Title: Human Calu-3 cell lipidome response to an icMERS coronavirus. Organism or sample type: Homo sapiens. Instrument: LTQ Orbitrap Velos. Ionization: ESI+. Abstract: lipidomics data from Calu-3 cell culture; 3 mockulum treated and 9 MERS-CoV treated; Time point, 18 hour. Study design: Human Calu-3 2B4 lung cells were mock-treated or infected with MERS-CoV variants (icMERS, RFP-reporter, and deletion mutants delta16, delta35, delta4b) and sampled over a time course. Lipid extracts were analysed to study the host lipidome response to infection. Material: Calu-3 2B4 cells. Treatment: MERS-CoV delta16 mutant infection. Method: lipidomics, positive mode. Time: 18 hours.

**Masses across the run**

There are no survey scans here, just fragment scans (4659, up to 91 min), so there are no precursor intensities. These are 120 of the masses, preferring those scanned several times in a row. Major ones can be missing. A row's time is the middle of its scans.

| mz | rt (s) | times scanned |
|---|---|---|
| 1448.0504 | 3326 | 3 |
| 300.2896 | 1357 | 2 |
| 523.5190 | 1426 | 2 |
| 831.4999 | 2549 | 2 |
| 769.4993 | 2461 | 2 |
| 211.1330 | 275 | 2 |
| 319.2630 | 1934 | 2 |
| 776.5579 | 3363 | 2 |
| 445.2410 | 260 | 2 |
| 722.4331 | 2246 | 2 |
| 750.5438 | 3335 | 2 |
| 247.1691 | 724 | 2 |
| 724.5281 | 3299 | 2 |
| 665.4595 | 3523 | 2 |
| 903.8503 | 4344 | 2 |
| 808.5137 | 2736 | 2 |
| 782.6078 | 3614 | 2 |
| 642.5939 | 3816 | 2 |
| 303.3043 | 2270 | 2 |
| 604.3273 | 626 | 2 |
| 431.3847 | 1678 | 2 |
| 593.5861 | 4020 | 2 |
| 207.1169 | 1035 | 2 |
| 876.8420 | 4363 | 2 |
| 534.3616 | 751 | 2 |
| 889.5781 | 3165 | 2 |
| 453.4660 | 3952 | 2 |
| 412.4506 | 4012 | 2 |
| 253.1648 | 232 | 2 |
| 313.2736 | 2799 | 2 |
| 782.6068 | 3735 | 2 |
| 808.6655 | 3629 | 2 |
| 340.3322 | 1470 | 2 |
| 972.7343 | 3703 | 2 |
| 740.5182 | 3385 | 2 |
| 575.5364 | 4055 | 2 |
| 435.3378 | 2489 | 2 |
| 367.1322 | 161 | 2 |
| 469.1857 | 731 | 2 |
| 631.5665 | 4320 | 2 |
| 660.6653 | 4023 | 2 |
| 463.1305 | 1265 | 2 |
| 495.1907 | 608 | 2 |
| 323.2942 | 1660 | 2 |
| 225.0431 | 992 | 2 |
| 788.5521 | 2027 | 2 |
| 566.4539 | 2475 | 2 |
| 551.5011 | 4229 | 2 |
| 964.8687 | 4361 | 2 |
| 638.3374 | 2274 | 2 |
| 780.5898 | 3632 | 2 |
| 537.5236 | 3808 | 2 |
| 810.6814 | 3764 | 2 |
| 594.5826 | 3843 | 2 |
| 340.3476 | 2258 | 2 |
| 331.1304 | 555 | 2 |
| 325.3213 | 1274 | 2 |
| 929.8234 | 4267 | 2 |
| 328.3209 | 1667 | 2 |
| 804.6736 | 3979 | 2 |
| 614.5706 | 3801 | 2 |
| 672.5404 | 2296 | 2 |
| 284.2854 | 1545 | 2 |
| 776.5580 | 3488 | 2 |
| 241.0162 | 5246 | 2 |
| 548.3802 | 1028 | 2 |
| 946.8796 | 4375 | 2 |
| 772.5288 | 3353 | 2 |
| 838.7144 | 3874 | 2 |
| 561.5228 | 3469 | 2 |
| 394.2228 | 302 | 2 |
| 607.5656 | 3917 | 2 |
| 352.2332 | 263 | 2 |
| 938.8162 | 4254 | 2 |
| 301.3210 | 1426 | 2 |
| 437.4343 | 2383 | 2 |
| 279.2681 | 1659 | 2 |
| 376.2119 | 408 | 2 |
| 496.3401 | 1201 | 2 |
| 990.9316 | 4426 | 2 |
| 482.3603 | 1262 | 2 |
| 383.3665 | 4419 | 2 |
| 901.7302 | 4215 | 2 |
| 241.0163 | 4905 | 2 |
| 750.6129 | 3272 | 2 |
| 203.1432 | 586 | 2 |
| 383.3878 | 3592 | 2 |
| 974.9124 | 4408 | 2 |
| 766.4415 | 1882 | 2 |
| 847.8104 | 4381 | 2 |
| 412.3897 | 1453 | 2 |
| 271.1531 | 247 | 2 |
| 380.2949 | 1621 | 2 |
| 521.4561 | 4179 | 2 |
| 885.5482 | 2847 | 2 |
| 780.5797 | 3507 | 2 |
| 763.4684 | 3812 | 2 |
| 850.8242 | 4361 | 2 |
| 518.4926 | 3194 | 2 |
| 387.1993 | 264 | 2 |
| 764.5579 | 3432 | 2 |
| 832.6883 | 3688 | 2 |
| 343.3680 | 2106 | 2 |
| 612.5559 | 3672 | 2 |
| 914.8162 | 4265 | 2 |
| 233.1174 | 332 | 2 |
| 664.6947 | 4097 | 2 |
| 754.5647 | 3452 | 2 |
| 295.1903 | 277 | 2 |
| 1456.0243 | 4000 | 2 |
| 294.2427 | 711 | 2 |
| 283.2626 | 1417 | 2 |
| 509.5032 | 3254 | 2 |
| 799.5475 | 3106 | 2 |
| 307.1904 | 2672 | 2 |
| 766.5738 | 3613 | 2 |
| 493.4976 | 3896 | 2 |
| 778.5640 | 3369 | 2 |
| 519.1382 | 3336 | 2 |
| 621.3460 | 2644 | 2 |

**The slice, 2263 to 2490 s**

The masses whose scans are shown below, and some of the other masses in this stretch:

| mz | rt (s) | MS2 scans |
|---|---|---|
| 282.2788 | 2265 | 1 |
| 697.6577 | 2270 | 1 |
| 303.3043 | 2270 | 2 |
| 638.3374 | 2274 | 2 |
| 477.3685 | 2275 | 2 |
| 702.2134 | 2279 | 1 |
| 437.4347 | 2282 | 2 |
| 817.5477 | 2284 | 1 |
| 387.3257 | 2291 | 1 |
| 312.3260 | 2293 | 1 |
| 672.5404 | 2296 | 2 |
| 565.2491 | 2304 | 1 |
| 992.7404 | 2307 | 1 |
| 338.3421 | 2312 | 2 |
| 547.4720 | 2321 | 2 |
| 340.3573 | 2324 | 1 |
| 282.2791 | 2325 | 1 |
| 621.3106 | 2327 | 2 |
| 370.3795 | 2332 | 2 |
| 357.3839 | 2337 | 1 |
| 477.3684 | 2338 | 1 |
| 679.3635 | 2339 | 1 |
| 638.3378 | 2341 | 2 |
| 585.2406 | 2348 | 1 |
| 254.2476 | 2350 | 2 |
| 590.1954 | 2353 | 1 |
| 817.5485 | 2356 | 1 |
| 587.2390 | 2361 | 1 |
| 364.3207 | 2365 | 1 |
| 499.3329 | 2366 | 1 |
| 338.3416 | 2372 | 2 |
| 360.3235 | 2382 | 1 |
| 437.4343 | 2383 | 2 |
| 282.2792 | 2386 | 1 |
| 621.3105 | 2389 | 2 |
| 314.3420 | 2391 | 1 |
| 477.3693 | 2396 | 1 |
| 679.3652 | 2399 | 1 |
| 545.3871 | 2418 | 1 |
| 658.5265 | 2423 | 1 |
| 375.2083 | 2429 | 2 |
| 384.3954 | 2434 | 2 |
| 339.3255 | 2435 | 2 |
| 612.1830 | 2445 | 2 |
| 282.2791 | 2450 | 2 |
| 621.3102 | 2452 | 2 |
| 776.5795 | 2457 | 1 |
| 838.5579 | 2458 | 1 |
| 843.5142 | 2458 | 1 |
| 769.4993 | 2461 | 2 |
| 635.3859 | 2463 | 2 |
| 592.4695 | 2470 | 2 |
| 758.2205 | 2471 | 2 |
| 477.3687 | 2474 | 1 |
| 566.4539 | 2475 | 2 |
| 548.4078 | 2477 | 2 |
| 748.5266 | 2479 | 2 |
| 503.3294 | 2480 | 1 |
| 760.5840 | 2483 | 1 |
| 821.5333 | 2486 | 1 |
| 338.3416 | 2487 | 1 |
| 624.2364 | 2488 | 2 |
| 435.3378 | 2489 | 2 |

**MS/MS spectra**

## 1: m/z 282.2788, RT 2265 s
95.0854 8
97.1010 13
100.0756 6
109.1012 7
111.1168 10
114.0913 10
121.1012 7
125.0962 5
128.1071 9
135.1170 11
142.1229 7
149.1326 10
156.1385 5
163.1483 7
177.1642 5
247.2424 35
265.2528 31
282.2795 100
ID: C18H35NO, seen as [M+H]+: FA 18:1 amide. The chain is known only by its carbons and double bonds. Belongs to fatty acid amide.
Peak formulas, by exact mass:
- 282.2795 C18H36NO+ precursor
- 265.2528 C18H33O+ (NH3 lost)
- 247.2424 C18H31+ (H2O + NH3 lost)
- 156.1385 C9H18NO+
- 149.1326 C11H17+
- 142.1229 C8H16NO+
- 135.1170 C10H15+
- 128.1071 C7H14NO+
- 125.0962 C8H13O+
- 121.1012 C9H13+
- 114.0913 C6H12NO+
- 111.1168 C8H15+
- 109.1012 C8H13+
- 100.0756 C5H10NO+
- 97.1010 C7H13+
- 95.0854 C7H11+

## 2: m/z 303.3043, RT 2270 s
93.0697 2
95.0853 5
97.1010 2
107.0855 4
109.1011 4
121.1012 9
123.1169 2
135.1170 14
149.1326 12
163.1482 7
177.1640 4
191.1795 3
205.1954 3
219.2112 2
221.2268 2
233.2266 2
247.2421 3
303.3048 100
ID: Ion formula C22H39+; adduct and structure open.
Peak formulas, by exact mass:
- 303.3048 C22H39+ precursor
- 247.2421 C18H31+ (C4H8 lost)
- 233.2266 C17H29+ (C5H10 lost)
- 221.2268 C16H29+ (C6H10 lost)
- 219.2112 C16H27+ (C6H12 lost)
- 205.1954 C15H25+ (C7H14 lost)
- 191.1795 C14H23+
- 177.1640 C13H21+
- 163.1482 C12H19+
- 149.1326 C11H17+
- 135.1170 C10H15+
- 123.1169 C9H15+
- 121.1012 C9H13+
- 109.1011 C8H13+
- 107.0855 C8H11+
- 97.1010 C7H13+
- 95.0853 C7H11+
- 93.0697 C7H9+

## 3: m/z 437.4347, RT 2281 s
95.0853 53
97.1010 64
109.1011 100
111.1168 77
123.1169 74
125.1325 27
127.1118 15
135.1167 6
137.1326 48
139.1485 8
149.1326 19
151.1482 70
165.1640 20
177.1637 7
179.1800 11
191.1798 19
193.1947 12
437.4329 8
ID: Ion formula C29H57O2+; adduct and structure open.
Peak formulas, by exact mass:
- 437.4329 C29H57O2+ precursor
- 193.1947 C14H25+
- 191.1798 C14H23+
- 179.1800 C13H23+
- 177.1637 C13H21+
- 165.1640 C12H21+
- 151.1482 C11H19+
- 149.1326 C11H17+
- 139.1485 C10H19+
- 137.1326 C10H17+
- 135.1167 C10H15+
- 127.1118 C8H15O+
- 125.1325 C9H17+
- 123.1169 C9H15+
- 111.1168 C8H15+
- 109.1011 C8H13+
- 97.1010 C7H13+
- 95.0853 C7H11+

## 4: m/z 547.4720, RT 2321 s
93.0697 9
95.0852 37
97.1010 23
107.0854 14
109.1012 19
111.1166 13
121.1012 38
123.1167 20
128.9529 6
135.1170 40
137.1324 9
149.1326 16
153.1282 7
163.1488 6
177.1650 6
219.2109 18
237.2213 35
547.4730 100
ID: C35H63O4+; most likely C35H64O5 as [M+H-H2O]+. No structure assigned. Class: Glycerolipids.
Peak formulas, by exact mass:
- 547.4730 C35H63O4+ precursor
- 237.2213 C16H29O+
- 219.2109 C16H27+
- 163.1488 C12H19+
- 153.1282 C10H17O+
- 149.1326 C11H17+
- 137.1324 C10H17+
- 135.1170 C10H15+
- 123.1167 C9H15+
- 121.1012 C9H13+
- 111.1166 C8H15+
- 109.1012 C8H13+
- 107.0854 C8H11+
- 97.1010 C7H13+
- 95.0852 C7H11+
- 93.0697 C7H9+

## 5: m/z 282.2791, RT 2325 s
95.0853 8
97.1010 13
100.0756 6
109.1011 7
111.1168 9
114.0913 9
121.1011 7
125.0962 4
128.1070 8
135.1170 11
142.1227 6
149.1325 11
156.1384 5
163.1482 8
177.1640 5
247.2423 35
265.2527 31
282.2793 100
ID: [M+H]+ of FA 18:1 amide, C18H35NO; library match, given at the level the spectrum supports. (fatty acid amide).
Peak formulas, by exact mass:
- 282.2793 C18H36NO+ precursor
- 265.2527 C18H33O+ (NH3 lost)
- 247.2423 C18H31+ (H2O + NH3 lost)
- 156.1384 C9H18NO+
- 149.1325 C11H17+
- 142.1227 C8H16NO+
- 135.1170 C10H15+
- 128.1070 C7H14NO+
- 125.0962 C8H13O+
- 121.1011 C9H13+
- 114.0913 C6H12NO+
- 111.1168 C8H15+
- 109.1011 C8H13+
- 100.0756 C5H10NO+
- 97.1010 C7H13+
- 95.0853 C7H11+

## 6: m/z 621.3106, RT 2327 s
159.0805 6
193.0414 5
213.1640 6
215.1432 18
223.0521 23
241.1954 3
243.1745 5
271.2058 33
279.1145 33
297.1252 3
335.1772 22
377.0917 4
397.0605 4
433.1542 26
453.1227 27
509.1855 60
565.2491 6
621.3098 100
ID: C33H51O7P2+; most likely C33H50O7P2 as [M+H]+. No structure assigned. Class: Benzene and substituted derivatives.
Peak formulas, by exact mass:
- 621.3098 C33H51O7P2+ precursor
- 565.2491 C29H43O7P2+ (C4H8 lost)
- 509.1855 C25H35O7P2+
- 453.1227 C21H27O7P2+
- 433.1542 C19H31O7P2+
- 397.0605 C17H19O7P2+
- 377.0917 C15H23O7P2+
- 335.1772 C19H28O3P+
- 297.1252 C15H22O4P+
- 279.1145 C15H20O3P+
- 271.2058 C19H27O+
- 243.1745 C17H23O+
- 241.1954 C18H25+
- 223.0521 C11H12O3P+
- 215.1432 C15H19O+
- 213.1640 C16H21+
- 159.0805 C11H11O+

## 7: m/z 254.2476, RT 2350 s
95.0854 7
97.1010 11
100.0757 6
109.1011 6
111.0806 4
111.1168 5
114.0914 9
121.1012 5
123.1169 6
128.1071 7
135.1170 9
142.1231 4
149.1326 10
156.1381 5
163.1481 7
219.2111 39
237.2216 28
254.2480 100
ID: C16H32NO+; most likely C16H31NO as [M+H]+. No structure assigned. Class: Fatty Acyls.
Peak formulas, by exact mass:
- 254.2480 C16H32NO+ precursor
- 237.2216 C16H29O+ (NH3 lost)
- 219.2111 C16H27+ (H2O + NH3 lost)
- 156.1381 C9H18NO+ (C7H14 lost)
- 142.1231 C8H16NO+
- 135.1170 C10H15+
- 128.1071 C7H14NO+
- 123.1169 C9H15+
- 121.1012 C9H13+
- 114.0914 C6H12NO+
- 111.1168 C8H15+
- 111.0806 C7H11O+
- 109.1011 C8H13+
- 100.0757 C5H10NO+
- 97.1010 C7H13+
- 95.0854 C7H11+

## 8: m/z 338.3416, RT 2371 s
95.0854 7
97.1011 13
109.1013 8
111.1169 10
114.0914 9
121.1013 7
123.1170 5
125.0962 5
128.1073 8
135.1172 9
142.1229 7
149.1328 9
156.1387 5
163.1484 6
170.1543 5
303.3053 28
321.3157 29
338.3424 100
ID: [M+H]+ of FA 22:1 amide, C22H43NO; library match, given at the level the spectrum supports. Class: fatty acid amide.
Peak formulas, by exact mass:
- 338.3424 C22H44NO+ precursor
- 321.3157 C22H41O+ (NH3 lost)
- 303.3053 C22H39+ (H2O + NH3 lost)
- 170.1543 C10H20NO+
- 163.1484 C12H19+
- 156.1387 C9H18NO+
- 149.1328 C11H17+
- 142.1229 C8H16NO+
- 135.1172 C10H15+
- 128.1073 C7H14NO+
- 125.0962 C8H13O+
- 123.1170 C9H15+
- 121.1013 C9H13+
- 114.0914 C6H12NO+
- 111.1169 C8H15+
- 109.1013 C8H13+
- 97.1011 C7H13+
- 95.0854 C7H11+

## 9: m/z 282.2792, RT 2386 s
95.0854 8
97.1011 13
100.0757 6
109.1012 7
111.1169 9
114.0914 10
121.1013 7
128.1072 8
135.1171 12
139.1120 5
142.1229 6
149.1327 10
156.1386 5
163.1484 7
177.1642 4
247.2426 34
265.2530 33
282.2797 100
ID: [M+H]+ of FA 18:1 amide, C18H35NO; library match, given at the level the spectrum supports. Class: fatty acid amide.
Peak formulas, by exact mass:
- 282.2797 C18H36NO+ precursor
- 265.2530 C18H33O+ (NH3 lost)
- 247.2426 C18H31+ (H2O + NH3 lost)
- 156.1386 C9H18NO+
- 149.1327 C11H17+
- 142.1229 C8H16NO+
- 139.1120 C9H15O+
- 135.1171 C10H15+
- 128.1072 C7H14NO+
- 121.1013 C9H13+
- 114.0914 C6H12NO+
- 111.1169 C8H15+
- 109.1012 C8H13+
- 100.0757 C5H10NO+
- 97.1011 C7H13+
- 95.0854 C7H11+

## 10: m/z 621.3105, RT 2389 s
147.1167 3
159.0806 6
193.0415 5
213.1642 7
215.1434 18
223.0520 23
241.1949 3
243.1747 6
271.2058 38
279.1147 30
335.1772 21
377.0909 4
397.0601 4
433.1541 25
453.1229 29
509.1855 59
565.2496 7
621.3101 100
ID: C33H51O7P2+; most likely C33H50O7P2 as [M+H]+. No structure assigned. Class: Benzene and substituted derivatives.
Peak formulas, by exact mass:
- 621.3101 C33H51O7P2+ precursor
- 565.2496 C29H43O7P2+ (C4H8 lost)
- 509.1855 C25H35O7P2+
- 453.1229 C21H27O7P2+
- 433.1541 C19H31O7P2+
- 397.0601 C17H19O7P2+
- 377.0909 C15H23O7P2+
- 335.1772 C19H28O3P+
- 279.1147 C15H20O3P+
- 271.2058 C19H27O+
- 243.1747 C17H23O+
- 241.1949 C18H25+
- 223.0520 C11H12O3P+
- 215.1434 C15H19O+
- 213.1642 C16H21+
- 159.0806 C11H11O+
- 147.1167 C11H15+

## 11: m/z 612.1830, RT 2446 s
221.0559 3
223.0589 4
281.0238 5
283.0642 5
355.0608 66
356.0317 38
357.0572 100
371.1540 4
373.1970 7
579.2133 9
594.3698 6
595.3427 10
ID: Likely siloxane background ion. A better scan would help confirm this.

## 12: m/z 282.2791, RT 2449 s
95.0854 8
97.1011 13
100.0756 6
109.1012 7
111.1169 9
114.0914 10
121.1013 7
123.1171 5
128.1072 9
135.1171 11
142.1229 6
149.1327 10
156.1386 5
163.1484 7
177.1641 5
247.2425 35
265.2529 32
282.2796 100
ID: Lipid FA 18:1 amide (C18H35NO, [M+H]+), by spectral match. Compound class: fatty acid amide.
Peak formulas, by exact mass:
- 282.2796 C18H36NO+ precursor
- 265.2529 C18H33O+ (NH3 lost)
- 247.2425 C18H31+ (H2O + NH3 lost)
- 156.1386 C9H18NO+
- 149.1327 C11H17+
- 142.1229 C8H16NO+
- 135.1171 C10H15+
- 128.1072 C7H14NO+
- 123.1171 C9H15+
- 121.1013 C9H13+
- 114.0914 C6H12NO+
- 111.1169 C8H15+
- 109.1012 C8H13+
- 100.0756 C5H10NO+
- 97.1011 C7H13+
- 95.0854 C7H11+

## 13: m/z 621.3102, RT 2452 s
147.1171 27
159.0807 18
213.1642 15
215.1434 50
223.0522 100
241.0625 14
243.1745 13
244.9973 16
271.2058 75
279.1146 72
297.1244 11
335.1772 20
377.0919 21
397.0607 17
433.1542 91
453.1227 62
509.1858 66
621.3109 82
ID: C33H51O7P2+; most likely C33H50O7P2 as [M+H]+. No structure assigned. Class: Benzene and substituted derivatives.
Peak formulas, by exact mass:
- 621.3109 C33H51O7P2+ precursor
- 509.1858 C25H35O7P2+
- 453.1227 C21H27O7P2+
- 433.1542 C19H31O7P2+
- 397.0607 C17H19O7P2+
- 377.0919 C15H23O7P2+
- 335.1772 C19H28O3P+
- 297.1244 C15H22O4P+
- 279.1146 C15H20O3P+
- 271.2058 C19H27O+
- 244.9973 C5H11O7P2+
- 243.1745 C17H23O+
- 241.0625 C11H14O4P+
- 223.0522 C11H12O3P+
- 215.1434 C15H19O+
- 213.1642 C16H21+
- 159.0807 C11H11O+
- 147.1171 C11H15+

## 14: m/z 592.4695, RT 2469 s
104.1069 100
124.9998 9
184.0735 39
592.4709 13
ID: [M+H]+ of LPC O-24:1, C32H66NO6P.
Peak formulas, by exact mass:
- 592.4709 C32H67NO6P+ precursor
- 184.0735 C5H15NO4P+
- 124.9998 C2H6O4P+
- 104.1069 C5H14NO+

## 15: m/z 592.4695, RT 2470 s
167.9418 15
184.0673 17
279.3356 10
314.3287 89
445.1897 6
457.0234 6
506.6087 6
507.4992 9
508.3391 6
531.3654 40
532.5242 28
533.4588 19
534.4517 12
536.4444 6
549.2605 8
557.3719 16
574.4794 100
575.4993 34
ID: Ion formula C32H67NO6P+; adduct and structure open. A better scan would help confirm this. Some main peaks are unassigned, so the spectrum may be mixed.

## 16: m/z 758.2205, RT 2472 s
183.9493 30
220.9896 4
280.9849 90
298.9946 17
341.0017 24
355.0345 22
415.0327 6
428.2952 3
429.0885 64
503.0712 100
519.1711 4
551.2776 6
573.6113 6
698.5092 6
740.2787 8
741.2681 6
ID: Likely siloxane background ion. A better scan would help confirm this.

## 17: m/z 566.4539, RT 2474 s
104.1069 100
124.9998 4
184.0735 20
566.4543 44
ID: Ion formula C30H65NO6P+; adduct and structure open. Class: Glycerophospholipids.
Peak formulas, by exact mass:
- 566.4543 C30H65NO6P+ precursor
- 184.0735 C5H15NO4P+
- 124.9998 C2H6O4P+
- 104.1069 C5H14NO+

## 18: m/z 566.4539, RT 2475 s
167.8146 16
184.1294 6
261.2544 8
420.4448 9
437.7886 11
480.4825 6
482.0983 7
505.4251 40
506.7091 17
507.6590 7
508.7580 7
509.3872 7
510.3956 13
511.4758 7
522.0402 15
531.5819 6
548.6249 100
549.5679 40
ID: Ion formula C30H65NO6P+; adduct and structure open. A better scan would help confirm this.

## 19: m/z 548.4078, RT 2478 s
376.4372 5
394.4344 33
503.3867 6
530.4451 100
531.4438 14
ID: Best ion formula, uncertain: C29H59NO6P+. A better scan would help confirm this. Some main peaks are unassigned, so the spectrum may be mixed.

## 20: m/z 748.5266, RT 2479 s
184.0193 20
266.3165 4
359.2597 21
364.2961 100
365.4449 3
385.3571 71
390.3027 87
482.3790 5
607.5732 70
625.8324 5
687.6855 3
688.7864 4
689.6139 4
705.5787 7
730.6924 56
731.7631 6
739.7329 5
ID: Best ion formula, uncertain: C43H75NO7P+.

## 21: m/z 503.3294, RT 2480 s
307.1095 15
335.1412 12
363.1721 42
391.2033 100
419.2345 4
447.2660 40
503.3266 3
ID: [M+H]+ of C30H47O4P; best candidate, uncertain: bis(2,4-ditert-butylphenyl) ethyl phosphate, CCOP(=O)(Oc1ccc(C(C)(C)C)cc1C(C)(C)C)Oc1ccc(C(C)(C)C)cc1C(C)(C)C. Class: Organic phosphoric acids and derivatives.
Peak formulas, by exact mass:
- 503.3266 C30H48O4P+ precursor
- 447.2660 C26H40O4P+ (C4H8 lost)
- 391.2033 C22H32O4P+
- 363.1721 C20H28O4P+
- 335.1412 C18H24O4P+
- 307.1095 C16H20O4P+
Candidates for C30H47O4P [M+H]+, with the chance of each:
- 0.65 bis(2,4-ditert-butylphenyl) ethyl phosphate, CCOP(=O)(Oc1ccc(C(C)(C)C)cc1C(C)(C)C)Oc1ccc(C(C)(C)C)cc1C(C)(C)C
- 0.35 other

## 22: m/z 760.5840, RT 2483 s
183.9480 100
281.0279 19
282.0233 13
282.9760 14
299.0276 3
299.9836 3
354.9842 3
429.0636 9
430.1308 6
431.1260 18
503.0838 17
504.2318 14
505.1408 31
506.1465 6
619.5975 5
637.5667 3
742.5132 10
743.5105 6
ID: Best ion formula, uncertain: C42H83NO8P+. A better scan would help confirm this. Some main peaks are unassigned, so the spectrum may be mixed.

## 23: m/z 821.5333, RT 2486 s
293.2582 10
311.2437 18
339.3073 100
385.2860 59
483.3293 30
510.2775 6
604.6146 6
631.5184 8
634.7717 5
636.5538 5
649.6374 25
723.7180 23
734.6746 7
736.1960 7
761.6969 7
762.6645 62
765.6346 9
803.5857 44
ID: Best ion formula, uncertain: C46H78O10P+. A better scan would help confirm this.

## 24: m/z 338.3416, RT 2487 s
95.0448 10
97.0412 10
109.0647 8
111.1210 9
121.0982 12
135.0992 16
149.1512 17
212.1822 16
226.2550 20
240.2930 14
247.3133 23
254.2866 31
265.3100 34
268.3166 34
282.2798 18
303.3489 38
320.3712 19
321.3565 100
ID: Best ion formula, uncertain: C22H44NO+. A better scan would help confirm this.

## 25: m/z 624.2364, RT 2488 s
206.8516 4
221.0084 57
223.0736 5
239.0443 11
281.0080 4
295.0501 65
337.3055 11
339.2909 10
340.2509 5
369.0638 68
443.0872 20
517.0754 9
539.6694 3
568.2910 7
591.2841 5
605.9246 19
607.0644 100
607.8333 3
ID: Likely siloxane background ion. A better scan would help confirm this.

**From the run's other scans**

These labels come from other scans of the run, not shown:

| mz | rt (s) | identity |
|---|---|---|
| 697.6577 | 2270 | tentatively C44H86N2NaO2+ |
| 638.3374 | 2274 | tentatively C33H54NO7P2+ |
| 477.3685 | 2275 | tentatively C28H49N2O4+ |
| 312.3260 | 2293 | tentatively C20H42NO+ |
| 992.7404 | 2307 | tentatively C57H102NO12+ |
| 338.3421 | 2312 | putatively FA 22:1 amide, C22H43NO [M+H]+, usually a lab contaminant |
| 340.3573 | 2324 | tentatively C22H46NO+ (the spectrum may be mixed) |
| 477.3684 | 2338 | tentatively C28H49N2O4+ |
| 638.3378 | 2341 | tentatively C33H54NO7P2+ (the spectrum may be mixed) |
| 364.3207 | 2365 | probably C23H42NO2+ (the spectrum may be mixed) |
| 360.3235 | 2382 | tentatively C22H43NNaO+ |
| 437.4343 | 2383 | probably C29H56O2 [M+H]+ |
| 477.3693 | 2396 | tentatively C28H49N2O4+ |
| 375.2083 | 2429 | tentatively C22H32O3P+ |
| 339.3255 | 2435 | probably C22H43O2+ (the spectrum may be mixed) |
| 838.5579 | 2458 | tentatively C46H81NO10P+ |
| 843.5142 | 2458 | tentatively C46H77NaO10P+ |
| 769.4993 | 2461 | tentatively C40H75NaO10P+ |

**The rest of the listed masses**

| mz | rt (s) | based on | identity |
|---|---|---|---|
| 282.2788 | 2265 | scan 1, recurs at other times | putatively FA 18:1 amide, C18H35NO [M+H]+, usually a lab contaminant (perhaps background, or a peak's tail) |
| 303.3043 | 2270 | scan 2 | C22H39+ |
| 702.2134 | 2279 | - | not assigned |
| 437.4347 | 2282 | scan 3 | C29H57O2+ |
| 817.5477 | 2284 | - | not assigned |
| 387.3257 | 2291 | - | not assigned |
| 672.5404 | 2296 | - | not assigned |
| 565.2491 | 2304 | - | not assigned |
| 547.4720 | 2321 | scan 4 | probably C35H64O5 [M+H-H2O]+ |
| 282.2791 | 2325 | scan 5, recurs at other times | putatively FA 18:1 amide, C18H35NO [M+H]+, usually a lab contaminant (perhaps background, or a peak's tail) |
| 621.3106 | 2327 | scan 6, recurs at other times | probably C33H50O7P2 [M+H]+ (perhaps background, or a peak's tail) |
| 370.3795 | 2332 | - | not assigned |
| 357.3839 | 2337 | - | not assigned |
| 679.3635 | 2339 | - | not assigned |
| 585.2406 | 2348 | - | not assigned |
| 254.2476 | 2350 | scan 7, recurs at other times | probably C16H31NO [M+H]+ (perhaps background, or a peak's tail) |
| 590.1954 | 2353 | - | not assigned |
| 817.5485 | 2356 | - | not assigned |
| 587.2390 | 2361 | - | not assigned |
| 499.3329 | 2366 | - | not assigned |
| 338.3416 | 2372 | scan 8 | putatively FA 22:1 amide, C22H43NO [M+H]+, usually a lab contaminant |
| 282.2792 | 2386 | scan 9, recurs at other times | putatively FA 18:1 amide, C18H35NO [M+H]+, usually a lab contaminant (perhaps background, or a peak's tail) |
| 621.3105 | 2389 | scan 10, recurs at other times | probably C33H50O7P2 [M+H]+ (perhaps background, or a peak's tail) |
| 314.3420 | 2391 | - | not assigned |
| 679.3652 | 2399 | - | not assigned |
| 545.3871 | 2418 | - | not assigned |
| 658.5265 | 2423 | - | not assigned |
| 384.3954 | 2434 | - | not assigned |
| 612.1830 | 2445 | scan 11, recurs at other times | probably a siloxane background ion (perhaps background, or a peak's tail) |
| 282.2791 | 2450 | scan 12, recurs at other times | putatively FA 18:1 amide, C18H35NO [M+H]+, usually a lab contaminant (perhaps background, or a peak's tail) |
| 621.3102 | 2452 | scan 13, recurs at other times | probably C33H50O7P2 [M+H]+ (perhaps background, or a peak's tail) |
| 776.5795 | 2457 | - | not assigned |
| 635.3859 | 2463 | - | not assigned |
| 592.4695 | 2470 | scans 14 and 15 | LPC O-24:1, C32H66NO6P [M+H]+ |
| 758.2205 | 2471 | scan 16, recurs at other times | probably a siloxane background ion (perhaps background, or a peak's tail) |
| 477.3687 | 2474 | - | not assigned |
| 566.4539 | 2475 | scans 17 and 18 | C30H65NO6P+ |
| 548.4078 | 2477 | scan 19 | tentatively C29H59NO6P+ (the spectrum may be mixed) |
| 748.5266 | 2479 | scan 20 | tentatively C43H75NO7P+ |
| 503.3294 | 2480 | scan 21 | tentatively bis(2,4-ditert-butylphenyl) ethyl phosphate, C30H47O4P [M+H]+, usually a lab contaminant |
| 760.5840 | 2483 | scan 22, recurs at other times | tentatively C42H83NO8P+ (the spectrum may be mixed) (perhaps background, or a peak's tail) |
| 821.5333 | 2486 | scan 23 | tentatively C46H78O10P+ |
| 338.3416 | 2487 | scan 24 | tentatively C22H44NO+ |
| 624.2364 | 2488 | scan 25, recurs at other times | probably a siloxane background ion (perhaps background, or a peak's tail) |
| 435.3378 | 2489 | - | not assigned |